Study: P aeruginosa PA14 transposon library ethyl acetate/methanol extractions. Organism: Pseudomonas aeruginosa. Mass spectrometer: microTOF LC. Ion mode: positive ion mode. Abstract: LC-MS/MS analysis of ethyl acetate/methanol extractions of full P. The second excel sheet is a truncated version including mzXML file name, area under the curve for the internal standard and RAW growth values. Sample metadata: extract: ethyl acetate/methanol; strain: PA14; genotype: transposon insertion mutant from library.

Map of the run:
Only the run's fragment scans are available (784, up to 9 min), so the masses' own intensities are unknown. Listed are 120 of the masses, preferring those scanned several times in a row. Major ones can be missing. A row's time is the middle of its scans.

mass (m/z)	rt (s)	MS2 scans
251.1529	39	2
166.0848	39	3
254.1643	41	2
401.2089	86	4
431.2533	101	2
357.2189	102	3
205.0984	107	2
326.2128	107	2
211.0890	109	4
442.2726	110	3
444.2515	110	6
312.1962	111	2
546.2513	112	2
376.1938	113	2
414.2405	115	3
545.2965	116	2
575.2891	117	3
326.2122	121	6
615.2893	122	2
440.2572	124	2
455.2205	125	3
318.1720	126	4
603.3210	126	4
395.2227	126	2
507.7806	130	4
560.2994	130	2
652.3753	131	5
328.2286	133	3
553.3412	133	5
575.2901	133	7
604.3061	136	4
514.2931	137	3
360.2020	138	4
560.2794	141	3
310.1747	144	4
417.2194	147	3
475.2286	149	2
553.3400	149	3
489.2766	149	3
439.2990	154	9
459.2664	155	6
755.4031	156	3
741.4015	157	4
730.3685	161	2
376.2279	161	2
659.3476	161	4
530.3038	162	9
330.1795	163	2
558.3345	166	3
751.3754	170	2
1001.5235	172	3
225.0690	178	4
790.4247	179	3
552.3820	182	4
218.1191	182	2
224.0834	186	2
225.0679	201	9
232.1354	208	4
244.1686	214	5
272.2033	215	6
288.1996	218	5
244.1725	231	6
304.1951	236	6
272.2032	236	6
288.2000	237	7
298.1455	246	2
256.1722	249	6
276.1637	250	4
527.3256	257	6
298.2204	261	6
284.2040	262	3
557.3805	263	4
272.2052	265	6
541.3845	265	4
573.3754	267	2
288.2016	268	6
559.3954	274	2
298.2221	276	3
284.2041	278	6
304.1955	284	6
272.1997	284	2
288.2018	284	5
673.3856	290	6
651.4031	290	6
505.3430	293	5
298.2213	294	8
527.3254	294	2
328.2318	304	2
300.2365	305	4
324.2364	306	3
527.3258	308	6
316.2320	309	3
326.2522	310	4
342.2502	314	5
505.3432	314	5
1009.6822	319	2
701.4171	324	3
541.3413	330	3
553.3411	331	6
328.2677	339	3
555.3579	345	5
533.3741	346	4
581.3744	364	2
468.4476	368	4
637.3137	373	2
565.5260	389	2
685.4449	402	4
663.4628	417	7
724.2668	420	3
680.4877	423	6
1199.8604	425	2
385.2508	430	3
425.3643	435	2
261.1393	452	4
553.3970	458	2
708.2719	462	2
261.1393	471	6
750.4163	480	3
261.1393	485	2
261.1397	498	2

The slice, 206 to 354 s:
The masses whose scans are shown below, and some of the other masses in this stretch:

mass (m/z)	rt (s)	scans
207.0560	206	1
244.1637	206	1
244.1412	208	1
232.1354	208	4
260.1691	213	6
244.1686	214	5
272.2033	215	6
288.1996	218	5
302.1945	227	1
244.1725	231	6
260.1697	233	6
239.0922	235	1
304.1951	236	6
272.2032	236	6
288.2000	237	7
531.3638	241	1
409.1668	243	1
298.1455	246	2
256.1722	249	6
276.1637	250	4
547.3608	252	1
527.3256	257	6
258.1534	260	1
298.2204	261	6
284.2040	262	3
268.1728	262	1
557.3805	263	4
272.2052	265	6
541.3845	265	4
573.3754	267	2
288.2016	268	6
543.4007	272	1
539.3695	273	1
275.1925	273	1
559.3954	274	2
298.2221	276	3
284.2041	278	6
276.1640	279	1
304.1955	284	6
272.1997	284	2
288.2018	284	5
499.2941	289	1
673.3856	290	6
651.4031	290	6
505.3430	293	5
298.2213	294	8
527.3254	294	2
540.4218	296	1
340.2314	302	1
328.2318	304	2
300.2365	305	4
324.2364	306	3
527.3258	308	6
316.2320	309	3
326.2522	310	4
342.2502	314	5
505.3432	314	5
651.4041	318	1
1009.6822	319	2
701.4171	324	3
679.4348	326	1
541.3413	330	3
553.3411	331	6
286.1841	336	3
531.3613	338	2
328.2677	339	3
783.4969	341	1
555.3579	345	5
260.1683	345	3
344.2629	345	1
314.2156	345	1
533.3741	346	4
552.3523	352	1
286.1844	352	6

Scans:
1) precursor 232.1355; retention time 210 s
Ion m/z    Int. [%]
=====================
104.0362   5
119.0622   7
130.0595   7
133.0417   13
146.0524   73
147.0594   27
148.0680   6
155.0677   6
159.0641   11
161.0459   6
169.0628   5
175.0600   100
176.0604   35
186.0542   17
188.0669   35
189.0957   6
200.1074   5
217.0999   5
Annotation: Ion formula probably C14H18NO2+. This scan alone may not settle the call. Some main peaks are unassigned, so the spectrum may be mixed.

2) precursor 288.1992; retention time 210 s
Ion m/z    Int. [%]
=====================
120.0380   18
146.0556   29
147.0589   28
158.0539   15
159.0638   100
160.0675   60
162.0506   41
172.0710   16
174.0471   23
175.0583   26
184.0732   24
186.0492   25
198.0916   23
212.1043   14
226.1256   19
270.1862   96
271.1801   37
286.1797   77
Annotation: Mass differences fit H2O to 270.1862. Ion formula probably C18H26NO2+. This scan alone may not settle the call. Some main peaks are unassigned, so the spectrum may be mixed.

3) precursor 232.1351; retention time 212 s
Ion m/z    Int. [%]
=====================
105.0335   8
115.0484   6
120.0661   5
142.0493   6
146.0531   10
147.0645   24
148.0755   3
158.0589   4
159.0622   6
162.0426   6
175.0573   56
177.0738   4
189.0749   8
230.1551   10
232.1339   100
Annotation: Ion formula probably C14H18NO2+. This scan alone may not settle the call.

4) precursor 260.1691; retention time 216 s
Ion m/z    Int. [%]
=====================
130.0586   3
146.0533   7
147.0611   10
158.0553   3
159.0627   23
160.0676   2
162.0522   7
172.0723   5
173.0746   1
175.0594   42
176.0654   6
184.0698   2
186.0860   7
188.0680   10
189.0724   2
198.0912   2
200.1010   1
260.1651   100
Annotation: Reads as calcium adduct ion (CaC15H26N+). This scan alone may not settle the call.

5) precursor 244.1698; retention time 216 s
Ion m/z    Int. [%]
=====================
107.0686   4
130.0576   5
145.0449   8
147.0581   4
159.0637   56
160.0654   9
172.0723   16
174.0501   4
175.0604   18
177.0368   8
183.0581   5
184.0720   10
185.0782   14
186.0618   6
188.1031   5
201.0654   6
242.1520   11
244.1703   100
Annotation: Ion formula probably C16H22NO+.

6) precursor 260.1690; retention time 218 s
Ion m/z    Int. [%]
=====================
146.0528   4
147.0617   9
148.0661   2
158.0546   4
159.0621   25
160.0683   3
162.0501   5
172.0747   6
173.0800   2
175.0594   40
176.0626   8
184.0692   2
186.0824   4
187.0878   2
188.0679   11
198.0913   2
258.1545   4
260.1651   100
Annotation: Reads as calcium adduct ion (CaC15H26N+). This scan alone may not settle the call.

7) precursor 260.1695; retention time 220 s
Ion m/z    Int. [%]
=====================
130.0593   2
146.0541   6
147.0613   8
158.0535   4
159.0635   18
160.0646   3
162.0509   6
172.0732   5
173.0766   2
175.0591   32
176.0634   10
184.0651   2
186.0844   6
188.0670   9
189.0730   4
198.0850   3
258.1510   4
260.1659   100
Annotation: Reads as calcium adduct ion (CaC15H26N+). This scan alone may not settle the call.

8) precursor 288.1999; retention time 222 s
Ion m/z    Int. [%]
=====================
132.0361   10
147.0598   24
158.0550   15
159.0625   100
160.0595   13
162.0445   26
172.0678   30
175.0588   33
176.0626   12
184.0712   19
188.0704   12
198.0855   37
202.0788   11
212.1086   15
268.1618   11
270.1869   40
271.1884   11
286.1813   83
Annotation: Mass differences fit H2O to 270.1869. Ion formula probably C18H26NO2+. This scan alone may not settle the call.

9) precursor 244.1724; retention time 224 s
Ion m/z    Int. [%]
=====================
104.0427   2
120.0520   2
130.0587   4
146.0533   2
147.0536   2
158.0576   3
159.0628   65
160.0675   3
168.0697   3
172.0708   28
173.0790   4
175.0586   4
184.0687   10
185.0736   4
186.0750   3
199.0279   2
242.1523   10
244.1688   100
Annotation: Ion formula probably C16H22NO+. This scan alone may not settle the call.

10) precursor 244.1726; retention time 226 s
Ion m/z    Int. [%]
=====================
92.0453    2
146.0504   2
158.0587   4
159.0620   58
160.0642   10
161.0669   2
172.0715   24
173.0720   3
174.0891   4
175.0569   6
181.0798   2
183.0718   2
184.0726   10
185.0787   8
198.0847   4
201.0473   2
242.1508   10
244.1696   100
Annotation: Ion formula probably C16H22NO+. This scan alone may not settle the call. Some main peaks are unassigned, so the spectrum may be mixed.

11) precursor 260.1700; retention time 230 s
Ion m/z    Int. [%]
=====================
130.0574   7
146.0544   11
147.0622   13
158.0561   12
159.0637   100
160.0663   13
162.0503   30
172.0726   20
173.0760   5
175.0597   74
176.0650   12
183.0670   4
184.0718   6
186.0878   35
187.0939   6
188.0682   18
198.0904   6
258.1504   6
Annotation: Reads as calcium adduct ion (CaC15H26N+).

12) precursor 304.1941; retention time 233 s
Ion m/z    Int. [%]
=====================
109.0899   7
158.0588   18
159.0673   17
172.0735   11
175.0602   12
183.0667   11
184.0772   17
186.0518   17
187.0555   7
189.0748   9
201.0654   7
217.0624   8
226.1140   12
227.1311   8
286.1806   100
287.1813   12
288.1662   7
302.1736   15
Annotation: Mass differences fit H2O to 286.1806. Ion formula probably C18H26NO3+. This scan alone may not settle the call.

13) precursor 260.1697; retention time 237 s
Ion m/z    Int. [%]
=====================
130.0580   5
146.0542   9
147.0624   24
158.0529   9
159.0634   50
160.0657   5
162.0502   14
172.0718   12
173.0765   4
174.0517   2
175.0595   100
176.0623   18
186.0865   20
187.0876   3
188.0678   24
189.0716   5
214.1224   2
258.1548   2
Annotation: Reads as calcium adduct ion (CaC15H26N+).

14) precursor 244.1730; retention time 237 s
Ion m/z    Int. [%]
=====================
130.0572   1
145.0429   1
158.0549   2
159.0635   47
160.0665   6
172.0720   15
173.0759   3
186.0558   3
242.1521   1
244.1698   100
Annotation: Ion formula probably C16H22NO+. This scan alone may not settle the call.

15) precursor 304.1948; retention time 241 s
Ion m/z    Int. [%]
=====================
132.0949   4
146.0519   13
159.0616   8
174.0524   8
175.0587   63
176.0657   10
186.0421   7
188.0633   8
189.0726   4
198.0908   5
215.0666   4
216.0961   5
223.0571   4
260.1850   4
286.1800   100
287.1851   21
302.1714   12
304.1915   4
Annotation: Ion formula probably C18H26NO3+. This scan alone may not settle the call.

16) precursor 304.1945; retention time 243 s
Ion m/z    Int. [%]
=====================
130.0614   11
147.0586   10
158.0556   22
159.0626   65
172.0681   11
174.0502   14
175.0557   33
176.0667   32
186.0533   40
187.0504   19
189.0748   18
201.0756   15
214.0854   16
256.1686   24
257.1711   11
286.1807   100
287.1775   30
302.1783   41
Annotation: Mass differences fit H2O to 286.1807. Ion formula probably C18H26NO3+. This scan alone may not settle the call. Some main peaks are unassigned, so the spectrum may be mixed.

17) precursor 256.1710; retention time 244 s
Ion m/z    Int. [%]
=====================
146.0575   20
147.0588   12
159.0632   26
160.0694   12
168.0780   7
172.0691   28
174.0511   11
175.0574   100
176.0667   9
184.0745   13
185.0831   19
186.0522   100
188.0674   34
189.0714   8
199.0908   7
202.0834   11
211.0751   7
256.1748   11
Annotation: Ion formula probably C17H22NO+. This scan alone may not settle the call. Some main peaks are unassigned, so the spectrum may be mixed.

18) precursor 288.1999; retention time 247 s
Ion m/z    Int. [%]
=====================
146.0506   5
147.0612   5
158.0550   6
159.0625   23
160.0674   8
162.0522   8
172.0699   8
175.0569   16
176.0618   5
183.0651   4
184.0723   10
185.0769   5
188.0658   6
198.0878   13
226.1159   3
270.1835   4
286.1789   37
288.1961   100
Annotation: Ion formula probably C18H26NO2+. This scan alone may not settle the call.

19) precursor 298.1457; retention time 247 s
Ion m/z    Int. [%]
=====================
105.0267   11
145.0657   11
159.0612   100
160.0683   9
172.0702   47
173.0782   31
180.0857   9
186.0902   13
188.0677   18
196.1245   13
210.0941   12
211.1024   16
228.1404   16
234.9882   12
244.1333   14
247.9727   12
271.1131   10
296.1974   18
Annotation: Ion formula probably C18H20NO3+. This scan alone may not settle the call.

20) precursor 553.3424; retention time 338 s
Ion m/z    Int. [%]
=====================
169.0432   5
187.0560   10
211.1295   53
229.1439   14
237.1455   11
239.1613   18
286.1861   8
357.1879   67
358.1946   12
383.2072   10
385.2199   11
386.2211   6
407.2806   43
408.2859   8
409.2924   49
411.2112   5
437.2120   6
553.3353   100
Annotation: Mass differences fit C6H10O4 to 407.2806. Likely formula C28H50O9 ([M+Na]+, ion C28H50NaO9+). This scan alone may not settle the call.
Possible structures for C28H50O9 [M+Na]+ (probability):
  0.11 CCCCCCC=CCC(CC(=O)OC(CCCCCCC)CC(=O)O)OC1OC(C)C(O)C(O)C1O
  0.10 CCCCCCCC=CC(CC(=O)O)OC(=O)CC(CCCCCCC)OC1OC(C)C(O)C(O)C1O (in silico)
  0.79 something else

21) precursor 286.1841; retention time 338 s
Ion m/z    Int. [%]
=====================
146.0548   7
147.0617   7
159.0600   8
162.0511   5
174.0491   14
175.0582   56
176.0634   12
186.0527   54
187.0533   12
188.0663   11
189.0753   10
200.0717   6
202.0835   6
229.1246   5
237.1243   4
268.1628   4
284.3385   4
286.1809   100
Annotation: Ion formula probably C18H24NO2+. This scan alone may not settle the call.

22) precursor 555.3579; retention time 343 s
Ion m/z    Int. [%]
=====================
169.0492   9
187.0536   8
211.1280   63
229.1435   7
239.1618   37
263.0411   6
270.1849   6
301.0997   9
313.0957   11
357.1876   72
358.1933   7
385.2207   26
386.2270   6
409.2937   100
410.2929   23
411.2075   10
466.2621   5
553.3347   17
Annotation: Mass differences fit C6H10O4 to 409.2937. [M+Na]+ of C28H52O9; a weak lead is CCCCCCCCCC(CC(=O)O)OC(=O)CC(CCCCCCC)OC1OC(C)C(O)C(O)C1O or something close to it.
Possible structures for C28H52O9 [M+Na]+ (probability):
  0.40 CCCCCCCCCC(CC(=O)O)OC(=O)CC(CCCCCCC)OC1OC(C)C(O)C(O)C1O
  0.15 CCCCCCCCCC(CC(=O)OC(CCCCCCC)CC(=O)O)OC1OC(C)C(O)C(O)C1O
  0.45 something else

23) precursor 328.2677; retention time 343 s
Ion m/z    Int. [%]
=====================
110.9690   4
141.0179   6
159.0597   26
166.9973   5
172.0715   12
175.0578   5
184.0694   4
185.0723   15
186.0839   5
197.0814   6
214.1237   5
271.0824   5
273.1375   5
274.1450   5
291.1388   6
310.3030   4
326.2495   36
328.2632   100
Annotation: Ion formula probably C22H34NO+. This scan alone may not settle the call.

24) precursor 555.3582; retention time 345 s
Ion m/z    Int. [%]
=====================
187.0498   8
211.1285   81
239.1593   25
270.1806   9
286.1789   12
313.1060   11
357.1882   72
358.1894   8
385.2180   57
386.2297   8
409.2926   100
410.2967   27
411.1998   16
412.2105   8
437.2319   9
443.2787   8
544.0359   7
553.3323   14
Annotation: [M+Na]+ of C28H52O9; a weak lead is CCCCCCCCCC(CC(=O)O)OC(=O)CC(CCCCCCC)OC1OC(C)C(O)C(O)C1O or something close to it. Likely class: Fatty Acyls.
Possible structures for C28H52O9 [M+Na]+ (probability):
  0.41 CCCCCCCCCC(CC(=O)O)OC(=O)CC(CCCCCCC)OC1OC(C)C(O)C(O)C1O
  0.14 CCCCCCCCCC(CC(=O)OC(CCCCCCC)CC(=O)O)OC1OC(C)C(O)C(O)C1O
  0.45 something else

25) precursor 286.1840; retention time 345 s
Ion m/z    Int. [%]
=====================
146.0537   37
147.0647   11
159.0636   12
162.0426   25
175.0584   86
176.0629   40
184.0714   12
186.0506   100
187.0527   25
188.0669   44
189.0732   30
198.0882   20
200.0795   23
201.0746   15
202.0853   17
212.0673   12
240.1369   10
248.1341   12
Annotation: Ion formula probably C18H24NO2+. This scan alone may not settle the call. Some main peaks are unassigned, so the spectrum may be mixed.

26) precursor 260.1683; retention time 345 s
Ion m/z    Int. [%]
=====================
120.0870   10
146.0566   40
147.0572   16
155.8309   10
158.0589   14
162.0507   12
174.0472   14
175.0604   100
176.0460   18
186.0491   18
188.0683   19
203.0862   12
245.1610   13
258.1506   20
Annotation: Reads as calcium adduct ion (CaC15H26N+). This scan alone may not settle the call.

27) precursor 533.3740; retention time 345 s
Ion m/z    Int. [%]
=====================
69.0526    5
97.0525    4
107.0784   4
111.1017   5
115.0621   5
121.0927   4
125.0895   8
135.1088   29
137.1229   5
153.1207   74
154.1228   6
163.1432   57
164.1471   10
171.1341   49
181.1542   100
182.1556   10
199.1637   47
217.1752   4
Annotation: Comes out with scan 22, and the two masses fit one molecule, C28H52O9, as [M+Na]+ there and [M+H]+ here. So this ion is probably C28H53O9+.

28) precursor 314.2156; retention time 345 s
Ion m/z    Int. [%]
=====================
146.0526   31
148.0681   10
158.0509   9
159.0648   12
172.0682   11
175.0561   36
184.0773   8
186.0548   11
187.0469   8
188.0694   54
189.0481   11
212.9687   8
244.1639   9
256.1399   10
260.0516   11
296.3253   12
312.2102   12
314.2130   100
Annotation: Ion formula probably C20H28NO2+. This scan alone may not settle the call.

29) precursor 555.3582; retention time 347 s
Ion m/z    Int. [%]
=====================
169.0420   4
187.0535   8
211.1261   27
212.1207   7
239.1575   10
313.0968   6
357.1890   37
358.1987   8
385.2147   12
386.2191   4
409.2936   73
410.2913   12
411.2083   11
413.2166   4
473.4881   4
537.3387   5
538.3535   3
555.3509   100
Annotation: Mass differences fit C6H10O4 to 409.2936. Assigned ions: 537.3387 C28H50NaO8+, 413.2166 C19H34NaO8+. [M+Na]+ of C28H52O9; a weak lead is CCCCCCCCCC(CC(=O)O)OC(=O)CC(CCCCCCC)OC1OC(C)C(O)C(O)C1O or something close to it.
Possible structures for C28H52O9 [M+Na]+ (probability):
  0.40 CCCCCCCCCC(CC(=O)O)OC(=O)CC(CCCCCCC)OC1OC(C)C(O)C(O)C1O
  0.15 CCCCCCCCCC(CC(=O)OC(CCCCCCC)CC(=O)O)OC1OC(C)C(O)C(O)C1O
  0.45 something else

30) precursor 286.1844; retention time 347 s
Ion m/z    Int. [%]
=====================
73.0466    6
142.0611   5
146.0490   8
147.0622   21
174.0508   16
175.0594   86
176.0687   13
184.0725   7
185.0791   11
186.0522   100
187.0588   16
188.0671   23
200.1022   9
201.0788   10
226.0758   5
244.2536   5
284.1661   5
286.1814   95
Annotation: Reads as calcium adduct ion (CaC15H29NNa+).

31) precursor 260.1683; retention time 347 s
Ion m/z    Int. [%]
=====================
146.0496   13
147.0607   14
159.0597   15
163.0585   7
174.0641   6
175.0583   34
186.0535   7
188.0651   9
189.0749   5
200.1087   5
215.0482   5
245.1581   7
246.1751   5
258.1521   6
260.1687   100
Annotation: Reads as calcium adduct ion (CaC15H26N+). This scan alone may not settle the call.

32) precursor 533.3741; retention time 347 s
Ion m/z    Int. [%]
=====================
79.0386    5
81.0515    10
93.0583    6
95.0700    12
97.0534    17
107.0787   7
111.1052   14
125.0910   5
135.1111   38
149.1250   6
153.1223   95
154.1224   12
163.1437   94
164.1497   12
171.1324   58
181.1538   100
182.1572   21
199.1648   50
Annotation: Appears at about the same time as scan 22, and the two masses fit one molecule, C28H52O9, as [M+Na]+ there and [M+H]+ here. The ion is then C28H53O9+.

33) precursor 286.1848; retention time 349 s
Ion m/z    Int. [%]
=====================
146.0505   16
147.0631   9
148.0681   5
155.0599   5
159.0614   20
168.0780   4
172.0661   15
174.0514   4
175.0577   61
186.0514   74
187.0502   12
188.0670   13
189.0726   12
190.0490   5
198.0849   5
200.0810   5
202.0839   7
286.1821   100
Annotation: Reads as calcium adduct ion (CaC15H29NNa+). This scan alone may not settle the call.

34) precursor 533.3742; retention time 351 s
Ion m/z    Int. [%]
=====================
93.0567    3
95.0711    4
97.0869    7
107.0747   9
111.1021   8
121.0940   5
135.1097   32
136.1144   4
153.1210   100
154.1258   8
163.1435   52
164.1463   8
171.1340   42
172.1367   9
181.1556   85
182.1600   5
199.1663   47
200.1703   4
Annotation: Appears at about the same time as scan 22, and together they fit one molecule, C28H52O9, as [M+Na]+ there and [M+H]+ here. The ion is then C28H53O9+.

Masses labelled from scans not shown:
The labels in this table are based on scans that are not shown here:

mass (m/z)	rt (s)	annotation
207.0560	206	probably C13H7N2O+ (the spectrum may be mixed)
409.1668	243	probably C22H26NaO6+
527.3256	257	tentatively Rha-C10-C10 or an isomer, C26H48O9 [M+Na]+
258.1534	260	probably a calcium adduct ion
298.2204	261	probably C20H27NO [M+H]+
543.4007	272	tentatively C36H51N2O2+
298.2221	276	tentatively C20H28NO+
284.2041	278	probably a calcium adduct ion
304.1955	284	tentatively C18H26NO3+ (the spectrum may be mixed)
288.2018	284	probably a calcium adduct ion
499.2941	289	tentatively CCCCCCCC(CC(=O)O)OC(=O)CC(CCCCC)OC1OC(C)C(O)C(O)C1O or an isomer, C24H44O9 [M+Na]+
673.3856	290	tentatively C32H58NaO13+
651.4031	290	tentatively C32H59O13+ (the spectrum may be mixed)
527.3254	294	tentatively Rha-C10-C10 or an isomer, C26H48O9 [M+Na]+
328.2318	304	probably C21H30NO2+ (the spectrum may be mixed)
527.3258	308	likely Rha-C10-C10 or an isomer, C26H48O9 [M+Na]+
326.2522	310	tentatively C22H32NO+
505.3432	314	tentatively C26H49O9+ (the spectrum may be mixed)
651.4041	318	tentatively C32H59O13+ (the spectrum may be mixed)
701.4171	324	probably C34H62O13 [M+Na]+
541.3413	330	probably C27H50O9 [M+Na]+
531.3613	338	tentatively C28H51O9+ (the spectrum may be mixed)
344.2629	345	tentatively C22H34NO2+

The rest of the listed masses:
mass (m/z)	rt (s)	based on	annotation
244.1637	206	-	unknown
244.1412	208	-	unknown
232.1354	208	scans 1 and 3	tentatively C14H18NO2+ (the spectrum may be mixed)
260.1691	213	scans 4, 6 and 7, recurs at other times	probably a calcium adduct ion (perhaps background, or a peak's tail)
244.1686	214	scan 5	tentatively C16H22NO+
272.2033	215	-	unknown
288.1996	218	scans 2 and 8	tentatively C18H26NO2+ (the spectrum may be mixed)
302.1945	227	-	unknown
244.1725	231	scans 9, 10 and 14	tentatively C16H22NO+
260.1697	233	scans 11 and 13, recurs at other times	probably a calcium adduct ion (perhaps background, or a peak's tail)
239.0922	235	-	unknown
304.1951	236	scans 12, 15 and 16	tentatively C18H26NO3+
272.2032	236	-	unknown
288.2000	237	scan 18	tentatively C18H26NO2+
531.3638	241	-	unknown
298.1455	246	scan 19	tentatively C18H20NO3+
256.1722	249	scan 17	tentatively C17H22NO+ (the spectrum may be mixed)
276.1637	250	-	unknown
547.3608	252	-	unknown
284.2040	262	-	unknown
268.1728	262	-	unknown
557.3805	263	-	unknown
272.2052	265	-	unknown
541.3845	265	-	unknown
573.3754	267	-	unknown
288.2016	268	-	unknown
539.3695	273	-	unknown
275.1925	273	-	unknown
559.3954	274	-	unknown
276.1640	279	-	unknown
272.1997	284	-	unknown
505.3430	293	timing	probably [M+H]+ of the molecule that gives 527.3254 (tentatively Rha-C10-C10 or an isomer)
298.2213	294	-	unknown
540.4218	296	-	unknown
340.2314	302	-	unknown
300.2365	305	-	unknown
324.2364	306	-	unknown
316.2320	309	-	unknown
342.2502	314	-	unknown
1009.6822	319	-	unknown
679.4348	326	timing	probably [M+H]+ of the molecule that gives 701.4171 (C34H62O13)
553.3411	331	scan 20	probably C28H50O9 [M+Na]+
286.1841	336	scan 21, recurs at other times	tentatively C18H24NO2+ (perhaps background, or a peak's tail)
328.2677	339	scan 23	tentatively C22H34NO+
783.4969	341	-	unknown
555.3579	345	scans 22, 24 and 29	tentatively CCCCCCCCCC(CC(=O)O)OC(=O)CC(CCCCCCC)OC1OC(C)C(O)C(O)C1O or an isomer, C28H52O9 [M+Na]+
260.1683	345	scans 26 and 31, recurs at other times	probably a calcium adduct ion (perhaps background, or a peak's tail)
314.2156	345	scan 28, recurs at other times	tentatively C20H28NO2+ (perhaps background, or a peak's tail)
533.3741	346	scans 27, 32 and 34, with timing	probably [M+H]+ of the molecule that gives 555.3579 (C28H52O9)
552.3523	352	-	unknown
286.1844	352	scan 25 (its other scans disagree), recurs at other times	tentatively C18H24NO2+ (the spectrum may be mixed) (perhaps background, or a peak's tail)

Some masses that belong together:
- At 294 s, 2 masses probably come from one molecule, tentatively Rha-C10-C10 or an isomer (C26H48O9): 527.3254 [M+Na]+ and 505.3430 [M+H]+.
- At 324 s, 2 masses probably come from one molecule, C34H62O13: 701.4171 [M+Na]+ and 679.4348 [M+H]+.
- At 345 s, 2 masses probably come from one molecule, tentatively CCCCCCCCCC(CC(=O)O)OC(=O)CC(CCCCCCC)OC1OC(C)C(O)C(O)C1O or an isomer (C28H52O9): 555.3579 [M+Na]+ and 533.3741 [M+H]+.